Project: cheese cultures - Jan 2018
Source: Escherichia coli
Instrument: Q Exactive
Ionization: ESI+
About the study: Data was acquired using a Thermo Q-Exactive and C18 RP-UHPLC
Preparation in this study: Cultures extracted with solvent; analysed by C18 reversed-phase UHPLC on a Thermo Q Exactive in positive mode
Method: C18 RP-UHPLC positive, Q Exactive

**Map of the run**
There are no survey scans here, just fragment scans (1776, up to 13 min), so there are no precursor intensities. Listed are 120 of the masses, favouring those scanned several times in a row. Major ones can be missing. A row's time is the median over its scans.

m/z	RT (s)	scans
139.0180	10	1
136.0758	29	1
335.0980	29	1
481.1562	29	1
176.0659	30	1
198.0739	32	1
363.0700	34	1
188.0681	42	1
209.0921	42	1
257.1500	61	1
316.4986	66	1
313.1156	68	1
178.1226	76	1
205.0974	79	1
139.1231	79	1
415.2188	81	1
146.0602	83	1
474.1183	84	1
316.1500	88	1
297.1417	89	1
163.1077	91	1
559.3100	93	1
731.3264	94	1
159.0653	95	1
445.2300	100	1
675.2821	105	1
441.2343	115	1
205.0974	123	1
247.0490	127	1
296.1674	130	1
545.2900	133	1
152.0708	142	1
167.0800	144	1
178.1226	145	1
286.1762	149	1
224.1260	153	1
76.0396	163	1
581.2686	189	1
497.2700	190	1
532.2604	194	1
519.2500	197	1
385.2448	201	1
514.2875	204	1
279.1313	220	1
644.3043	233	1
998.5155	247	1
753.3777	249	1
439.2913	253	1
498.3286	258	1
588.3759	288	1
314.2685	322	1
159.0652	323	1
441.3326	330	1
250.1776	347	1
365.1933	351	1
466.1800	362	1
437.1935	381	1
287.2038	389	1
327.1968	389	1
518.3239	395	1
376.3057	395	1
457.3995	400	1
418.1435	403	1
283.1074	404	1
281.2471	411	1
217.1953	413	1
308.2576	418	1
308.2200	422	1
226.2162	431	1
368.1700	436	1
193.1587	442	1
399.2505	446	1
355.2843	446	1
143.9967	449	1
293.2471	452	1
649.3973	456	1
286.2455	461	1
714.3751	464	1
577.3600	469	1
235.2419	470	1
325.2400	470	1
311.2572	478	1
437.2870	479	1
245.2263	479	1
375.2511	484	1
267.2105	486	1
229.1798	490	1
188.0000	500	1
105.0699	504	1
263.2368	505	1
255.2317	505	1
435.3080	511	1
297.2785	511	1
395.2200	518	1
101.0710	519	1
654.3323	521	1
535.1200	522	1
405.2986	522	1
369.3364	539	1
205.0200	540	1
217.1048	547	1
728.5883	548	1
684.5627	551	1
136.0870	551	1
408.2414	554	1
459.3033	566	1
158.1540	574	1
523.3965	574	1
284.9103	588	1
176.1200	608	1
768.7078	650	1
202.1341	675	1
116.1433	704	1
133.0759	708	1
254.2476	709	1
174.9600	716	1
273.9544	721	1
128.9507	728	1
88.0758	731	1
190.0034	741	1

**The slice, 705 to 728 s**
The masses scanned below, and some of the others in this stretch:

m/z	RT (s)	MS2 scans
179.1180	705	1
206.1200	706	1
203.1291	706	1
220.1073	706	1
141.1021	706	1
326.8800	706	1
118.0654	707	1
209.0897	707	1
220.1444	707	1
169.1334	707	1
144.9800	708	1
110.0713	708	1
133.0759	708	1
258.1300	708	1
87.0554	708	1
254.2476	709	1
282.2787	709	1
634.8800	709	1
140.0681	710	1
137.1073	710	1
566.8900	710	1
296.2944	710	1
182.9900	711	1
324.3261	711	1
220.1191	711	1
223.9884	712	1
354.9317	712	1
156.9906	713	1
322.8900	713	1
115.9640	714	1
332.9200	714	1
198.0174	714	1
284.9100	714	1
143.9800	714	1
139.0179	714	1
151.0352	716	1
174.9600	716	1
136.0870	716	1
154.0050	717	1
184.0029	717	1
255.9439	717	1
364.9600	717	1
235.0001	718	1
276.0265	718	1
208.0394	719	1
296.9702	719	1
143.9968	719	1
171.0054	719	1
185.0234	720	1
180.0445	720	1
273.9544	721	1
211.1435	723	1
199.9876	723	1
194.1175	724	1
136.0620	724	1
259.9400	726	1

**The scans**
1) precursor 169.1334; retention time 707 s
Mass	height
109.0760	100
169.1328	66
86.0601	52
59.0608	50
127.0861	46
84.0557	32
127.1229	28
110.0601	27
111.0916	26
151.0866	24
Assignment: C9H17N2O+; most likely C9H16N2O as [M+H]+. No structure assigned. (p = 0.80).
Peak formulas, by exact mass:
- m/z 59.0608 C2H7N2+
- m/z 86.0601 C4H8NO+
- m/z 109.0760 C6H9N2+
- m/z 110.0601 C6H8NO+
- m/z 111.0916 C6H11N2+
- m/z 127.0861 C6H11N2O+
- m/z 127.1229 C7H15N2+
- m/z 169.1328 C9H17N2O+ (precursor)

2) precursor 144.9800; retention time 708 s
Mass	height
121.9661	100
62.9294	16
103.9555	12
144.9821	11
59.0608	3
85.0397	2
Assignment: Reads as inorganic or metal-containing ion. This scan alone may not settle the call. (p = 0.78)

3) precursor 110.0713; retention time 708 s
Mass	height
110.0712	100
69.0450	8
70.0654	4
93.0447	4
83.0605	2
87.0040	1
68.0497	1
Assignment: The ion is C5H8N3+. (p = 1.00).
Peak formulas, by exact mass:
- m/z 68.0497 C4H6N+
- m/z 69.0450 C3H5N2+
- m/z 70.0654 C4H8N+
- m/z 83.0605 C4H7N2+
- m/z 93.0447 C5H5N2+
- m/z 110.0712 C5H8N3+ (precursor)

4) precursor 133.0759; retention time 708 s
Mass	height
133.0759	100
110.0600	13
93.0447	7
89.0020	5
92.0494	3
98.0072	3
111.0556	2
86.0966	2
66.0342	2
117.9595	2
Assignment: The ion is C8H9N2+. Another ion of the same compound would help confirm this.

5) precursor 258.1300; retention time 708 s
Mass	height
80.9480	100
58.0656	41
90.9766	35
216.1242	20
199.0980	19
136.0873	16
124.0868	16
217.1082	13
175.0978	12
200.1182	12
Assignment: Small ions: 58.0656 C3H8N+.

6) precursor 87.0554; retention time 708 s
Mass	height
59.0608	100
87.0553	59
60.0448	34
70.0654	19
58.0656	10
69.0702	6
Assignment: C3H7N2O+; most likely C3H6N2O as [M+H]+. No structure assigned. (p = 0.94).
Ranked candidates for C3H6N2O [M+H]+:
- 0.19 N-methanimidoyl-N-methylformamide, CN(C=N)C=O
- 0.07 3-aminoazetidin-2-one, NC1CNC1=O
- 0.05 N-(methyliminomethyl)formamide, CN=CNC=O
- 0.69 not listed
Peak formulas, by exact mass:
- m/z 59.0608 C2H7N2+
- m/z 60.0448 C2H6NO+
- m/z 87.0553 C3H7N2O+ (precursor)

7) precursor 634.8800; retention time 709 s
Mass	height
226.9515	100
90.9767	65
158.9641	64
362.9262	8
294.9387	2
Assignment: Reads as salt cluster ion. (p = 0.80)

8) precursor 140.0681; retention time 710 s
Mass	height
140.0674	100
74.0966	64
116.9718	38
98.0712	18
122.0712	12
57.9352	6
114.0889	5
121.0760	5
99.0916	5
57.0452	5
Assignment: Tentative composition C5H11NNaO2+. Another ion of the same compound would help confirm this.

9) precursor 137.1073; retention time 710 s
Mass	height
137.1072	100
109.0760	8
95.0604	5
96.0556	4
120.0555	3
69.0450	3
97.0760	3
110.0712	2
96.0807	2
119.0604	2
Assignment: The ion is C8H13N2+. (p = 0.98).
Ranked candidates for C8H12N2 [M+H]+:
- 0.14 2-ethyl-3,5-dimethylpyrazine, CCc1ncc(C)nc1C
- 0.06 2,3,5,6-Tetramethylpyrazine, Cc1nc(C)c(C)nc1C
- 0.06 3-Ethyl-2,5-dimethylpyrazine, CCc1nc(C)cnc1C
- 0.04 2-Isopropyl-5-methylpyrazine, Cc1cnc(C(C)C)cn1
- 0.03 5-Ethyl-2,3-dimethylpyrazine, CCc1cnc(C)c(C)n1
- 0.67 not listed
Peak formulas, by exact mass:
- m/z 69.0450 C3H5N2+
- m/z 95.0604 C5H7N2+
- m/z 96.0807 C6H10N+
- m/z 97.0760 C5H9N2+
- m/z 109.0760 C6H9N2+
- m/z 137.1072 C8H13N2+ (precursor)

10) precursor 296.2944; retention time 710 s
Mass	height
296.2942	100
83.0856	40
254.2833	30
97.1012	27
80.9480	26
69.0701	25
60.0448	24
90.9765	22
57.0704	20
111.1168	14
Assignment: The ion is C19H38NO+. (p = 1.00).
Peak formulas, by exact mass:
- m/z 57.0704 C4H9+
- m/z 60.0448 C2H6NO+
- m/z 69.0701 C5H9+
- m/z 83.0856 C6H11+
- m/z 97.1012 C7H13+
- m/z 111.1168 C8H15+
- m/z 254.2833 C17H36N+
- m/z 296.2942 C19H38NO+ (precursor)

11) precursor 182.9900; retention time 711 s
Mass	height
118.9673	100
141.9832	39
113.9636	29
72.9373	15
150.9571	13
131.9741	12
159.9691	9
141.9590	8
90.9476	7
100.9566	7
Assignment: Reads as inorganic or metal-containing ion. (p = 0.80)

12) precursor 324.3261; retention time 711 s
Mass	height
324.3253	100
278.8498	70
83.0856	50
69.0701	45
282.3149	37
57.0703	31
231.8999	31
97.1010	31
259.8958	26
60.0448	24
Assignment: Tentative composition C21H42NO+. This scan alone may not settle the call. (p = 0.82).
Peak formulas, by exact mass:
- m/z 57.0703 C4H9+
- m/z 60.0448 C2H6NO+
- m/z 69.0701 C5H9+
- m/z 83.0856 C6H11+
- m/z 97.1010 C7H13+
- m/z 282.3149 C19H40N+
- m/z 324.3253 C21H42NO+ (precursor)

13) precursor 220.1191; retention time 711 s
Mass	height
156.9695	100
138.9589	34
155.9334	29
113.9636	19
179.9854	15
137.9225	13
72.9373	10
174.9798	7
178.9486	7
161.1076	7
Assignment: Tentative composition C10H14N5O+. This spectrum alone may not be enough to confirm it. Some main peaks are unassigned, so the spectrum may be mixed.

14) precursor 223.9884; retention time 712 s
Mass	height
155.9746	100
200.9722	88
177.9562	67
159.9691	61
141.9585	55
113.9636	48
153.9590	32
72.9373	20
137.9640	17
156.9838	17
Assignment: Reads as inorganic or metal-containing ion. (p = 0.80)

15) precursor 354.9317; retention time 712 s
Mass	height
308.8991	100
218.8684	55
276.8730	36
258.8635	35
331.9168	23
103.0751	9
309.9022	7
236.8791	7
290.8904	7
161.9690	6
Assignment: Reads as inorganic or metal-containing ion. (p = 0.80)

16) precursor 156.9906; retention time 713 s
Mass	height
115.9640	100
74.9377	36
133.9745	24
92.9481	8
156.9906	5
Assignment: Reads as inorganic or metal-containing ion. (p = 0.80)

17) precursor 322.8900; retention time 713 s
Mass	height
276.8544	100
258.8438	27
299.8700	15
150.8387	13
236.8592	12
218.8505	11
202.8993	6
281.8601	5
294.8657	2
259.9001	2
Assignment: Reads as inorganic or metal-containing ion. (p = 0.80)

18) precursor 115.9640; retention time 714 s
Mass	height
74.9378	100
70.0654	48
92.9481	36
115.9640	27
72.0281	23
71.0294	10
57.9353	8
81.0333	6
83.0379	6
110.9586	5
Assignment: Probably not a sample metabolite as such: nickel adduct ion, NiC2H4NO+. (p = 0.77)

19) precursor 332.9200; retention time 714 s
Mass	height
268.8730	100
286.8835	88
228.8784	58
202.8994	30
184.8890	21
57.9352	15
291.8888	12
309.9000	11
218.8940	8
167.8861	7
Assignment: Reads as inorganic or metal-containing ion. (p = 0.80)

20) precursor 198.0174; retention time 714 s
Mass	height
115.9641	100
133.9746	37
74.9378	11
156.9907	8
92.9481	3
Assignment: Reads as inorganic or metal-containing ion. (p = 0.80)

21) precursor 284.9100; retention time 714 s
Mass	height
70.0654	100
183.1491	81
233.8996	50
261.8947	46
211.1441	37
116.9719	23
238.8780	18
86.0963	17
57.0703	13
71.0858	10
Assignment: Reads as inorganic or metal-containing ion. This scan alone may not settle the call. (p = 0.78)

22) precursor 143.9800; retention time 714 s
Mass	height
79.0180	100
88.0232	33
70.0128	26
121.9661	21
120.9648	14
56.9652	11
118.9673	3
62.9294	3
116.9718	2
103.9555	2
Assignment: Reads as inorganic or metal-containing ion. This scan alone may not settle the call. (p = 0.78)

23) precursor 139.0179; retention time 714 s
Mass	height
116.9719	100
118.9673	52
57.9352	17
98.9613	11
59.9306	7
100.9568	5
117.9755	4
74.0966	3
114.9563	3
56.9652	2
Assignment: Reads as inorganic or metal-containing ion. (p = 0.80)

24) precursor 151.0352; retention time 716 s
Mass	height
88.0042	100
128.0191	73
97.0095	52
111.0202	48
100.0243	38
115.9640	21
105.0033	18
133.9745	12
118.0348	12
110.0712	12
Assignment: Probably not a sample metabolite as such: magnesium adduct ion, MgC5H7N2O2+. This scan alone may not settle the call. (p = 0.80)

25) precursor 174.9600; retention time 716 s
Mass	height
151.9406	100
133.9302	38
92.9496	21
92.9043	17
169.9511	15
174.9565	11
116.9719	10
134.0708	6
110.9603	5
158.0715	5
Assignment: No annotation.

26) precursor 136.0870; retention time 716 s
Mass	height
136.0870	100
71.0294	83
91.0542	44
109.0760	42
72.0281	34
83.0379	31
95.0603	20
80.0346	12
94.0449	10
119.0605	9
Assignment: The ion is C7H10N3+.

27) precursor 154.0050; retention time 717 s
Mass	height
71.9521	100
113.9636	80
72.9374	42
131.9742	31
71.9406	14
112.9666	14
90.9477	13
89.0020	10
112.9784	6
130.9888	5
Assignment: Reads as inorganic or metal-containing ion. (p = 0.80)

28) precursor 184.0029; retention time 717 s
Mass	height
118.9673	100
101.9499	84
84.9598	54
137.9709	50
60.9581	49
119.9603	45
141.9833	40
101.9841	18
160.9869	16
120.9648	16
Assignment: Reads as inorganic or metal-containing ion. (p = 0.80)

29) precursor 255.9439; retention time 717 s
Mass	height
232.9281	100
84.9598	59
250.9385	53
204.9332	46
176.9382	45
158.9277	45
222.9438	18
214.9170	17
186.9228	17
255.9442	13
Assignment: Reads as inorganic or metal-containing ion. (p = 0.80)

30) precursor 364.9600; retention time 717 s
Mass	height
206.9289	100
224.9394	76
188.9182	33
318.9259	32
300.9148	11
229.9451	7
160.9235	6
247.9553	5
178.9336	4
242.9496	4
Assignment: Reads as inorganic or metal-containing ion. (p = 0.80)

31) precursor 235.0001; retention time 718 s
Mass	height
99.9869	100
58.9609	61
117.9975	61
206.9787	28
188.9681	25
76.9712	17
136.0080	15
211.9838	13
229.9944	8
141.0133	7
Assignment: Reads as inorganic or metal-containing ion. (p = 0.80)

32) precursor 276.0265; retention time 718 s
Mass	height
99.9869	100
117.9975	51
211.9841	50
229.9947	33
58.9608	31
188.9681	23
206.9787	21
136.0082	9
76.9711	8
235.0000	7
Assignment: Reads as inorganic or metal-containing ion. (p = 0.80)

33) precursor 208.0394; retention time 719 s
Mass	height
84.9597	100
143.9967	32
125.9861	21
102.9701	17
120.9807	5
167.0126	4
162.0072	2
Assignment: Probably not a sample metabolite as such: calcium adduct ion, CaC7H10N3O2+. (p = 0.80)

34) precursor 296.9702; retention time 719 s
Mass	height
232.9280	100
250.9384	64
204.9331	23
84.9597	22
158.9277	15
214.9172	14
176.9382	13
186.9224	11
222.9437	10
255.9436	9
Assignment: Reads as inorganic or metal-containing ion. (p = 0.80)

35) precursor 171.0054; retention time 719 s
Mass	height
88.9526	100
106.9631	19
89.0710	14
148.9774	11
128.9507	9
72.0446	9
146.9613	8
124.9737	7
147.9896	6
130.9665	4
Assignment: Reads as inorganic or metal-containing ion. (p = 0.80)

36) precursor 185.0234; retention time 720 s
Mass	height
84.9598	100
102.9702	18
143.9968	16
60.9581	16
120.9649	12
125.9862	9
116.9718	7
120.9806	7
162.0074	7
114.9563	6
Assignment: Reads as inorganic or metal-containing ion. (p = 0.80)

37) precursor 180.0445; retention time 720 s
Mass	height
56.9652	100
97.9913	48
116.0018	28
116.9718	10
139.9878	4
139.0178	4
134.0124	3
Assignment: Probably not a sample metabolite as such: calcium adduct ion, CaC6H10N3O+. (p = 0.94)

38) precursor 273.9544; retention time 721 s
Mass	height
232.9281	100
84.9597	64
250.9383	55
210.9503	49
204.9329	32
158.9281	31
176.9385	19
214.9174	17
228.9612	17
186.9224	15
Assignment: Reads as inorganic or metal-containing ion. (p = 0.80)

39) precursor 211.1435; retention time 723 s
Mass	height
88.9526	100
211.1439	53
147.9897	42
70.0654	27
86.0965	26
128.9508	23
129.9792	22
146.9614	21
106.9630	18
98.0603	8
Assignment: The ion is C11H19N2O2+. Some main peaks are unassigned, so the spectrum may be mixed.

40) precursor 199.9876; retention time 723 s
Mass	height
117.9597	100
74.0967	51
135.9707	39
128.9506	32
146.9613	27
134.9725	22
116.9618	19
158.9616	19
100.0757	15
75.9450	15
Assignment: Reads as inorganic or metal-containing ion. (p = 0.80)

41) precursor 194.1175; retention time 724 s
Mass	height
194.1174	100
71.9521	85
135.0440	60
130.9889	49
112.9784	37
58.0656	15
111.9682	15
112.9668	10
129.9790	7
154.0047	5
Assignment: C11H16NO2+; most likely C11H16NO2 as [M]+. No structure assigned. Some main peaks are unassigned, so the spectrum may be mixed.

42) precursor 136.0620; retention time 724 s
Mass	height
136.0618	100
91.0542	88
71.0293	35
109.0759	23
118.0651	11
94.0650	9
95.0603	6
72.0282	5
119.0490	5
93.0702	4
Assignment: Tentative composition C5H6N5+.

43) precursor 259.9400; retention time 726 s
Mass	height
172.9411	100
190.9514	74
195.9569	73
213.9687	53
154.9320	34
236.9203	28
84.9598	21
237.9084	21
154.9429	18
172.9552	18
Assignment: Reads as inorganic or metal-containing ion. (p = 0.80)

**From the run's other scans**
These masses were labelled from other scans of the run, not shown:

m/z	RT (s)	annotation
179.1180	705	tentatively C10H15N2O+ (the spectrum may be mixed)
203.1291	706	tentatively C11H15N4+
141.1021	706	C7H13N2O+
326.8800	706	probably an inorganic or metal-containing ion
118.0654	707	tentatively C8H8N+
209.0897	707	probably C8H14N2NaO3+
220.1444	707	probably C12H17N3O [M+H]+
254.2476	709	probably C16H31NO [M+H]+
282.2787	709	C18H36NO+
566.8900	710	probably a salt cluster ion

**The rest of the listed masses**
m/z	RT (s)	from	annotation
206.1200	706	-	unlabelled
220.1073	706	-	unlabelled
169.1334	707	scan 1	probably C9H16N2O [M+H]+
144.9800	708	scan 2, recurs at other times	probably an inorganic or metal-containing ion (perhaps background, or a peak's tail)
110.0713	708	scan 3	C5H8N3+
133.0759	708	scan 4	probably C8H9N2+
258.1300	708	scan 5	unlabelled
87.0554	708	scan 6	probably C3H6N2O [M+H]+
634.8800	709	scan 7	probably a salt cluster ion
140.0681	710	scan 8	tentatively C5H11NNaO2+
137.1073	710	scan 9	C8H13N2+
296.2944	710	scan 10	C19H38NO+
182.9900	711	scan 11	probably an inorganic or metal-containing ion
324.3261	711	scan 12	tentatively C21H42NO+
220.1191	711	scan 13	tentatively C10H14N5O+ (the spectrum may be mixed)
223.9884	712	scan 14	probably an inorganic or metal-containing ion
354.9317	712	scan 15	probably an inorganic or metal-containing ion
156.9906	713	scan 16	probably an inorganic or metal-containing ion
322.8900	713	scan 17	probably an inorganic or metal-containing ion
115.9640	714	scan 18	probably a nickel adduct ion
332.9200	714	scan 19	probably an inorganic or metal-containing ion
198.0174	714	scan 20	probably an inorganic or metal-containing ion
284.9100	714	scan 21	probably an inorganic or metal-containing ion
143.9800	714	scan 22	probably an inorganic or metal-containing ion
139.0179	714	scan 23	probably an inorganic or metal-containing ion
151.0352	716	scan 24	probably a magnesium adduct ion
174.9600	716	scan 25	unlabelled
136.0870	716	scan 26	probably C7H10N3+
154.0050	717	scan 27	probably an inorganic or metal-containing ion
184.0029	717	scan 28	probably an inorganic or metal-containing ion
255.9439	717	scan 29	probably an inorganic or metal-containing ion
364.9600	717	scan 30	probably an inorganic or metal-containing ion
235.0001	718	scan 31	probably an inorganic or metal-containing ion
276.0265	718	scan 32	probably an inorganic or metal-containing ion
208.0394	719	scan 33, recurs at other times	probably a calcium adduct ion (perhaps background, or a peak's tail)
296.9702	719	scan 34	probably an inorganic or metal-containing ion
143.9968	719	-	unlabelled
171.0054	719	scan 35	probably an inorganic or metal-containing ion
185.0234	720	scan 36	probably an inorganic or metal-containing ion
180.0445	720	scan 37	probably a calcium adduct ion
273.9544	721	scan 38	probably an inorganic or metal-containing ion
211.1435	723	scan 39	probably C11H19N2O2+ (the spectrum may be mixed)
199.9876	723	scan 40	probably an inorganic or metal-containing ion
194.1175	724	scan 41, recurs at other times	probably C11H16NO2 [M]+ (the spectrum may be mixed) (perhaps background, or a peak's tail)
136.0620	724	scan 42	tentatively C5H6N5+
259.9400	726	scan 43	probably an inorganic or metal-containing ion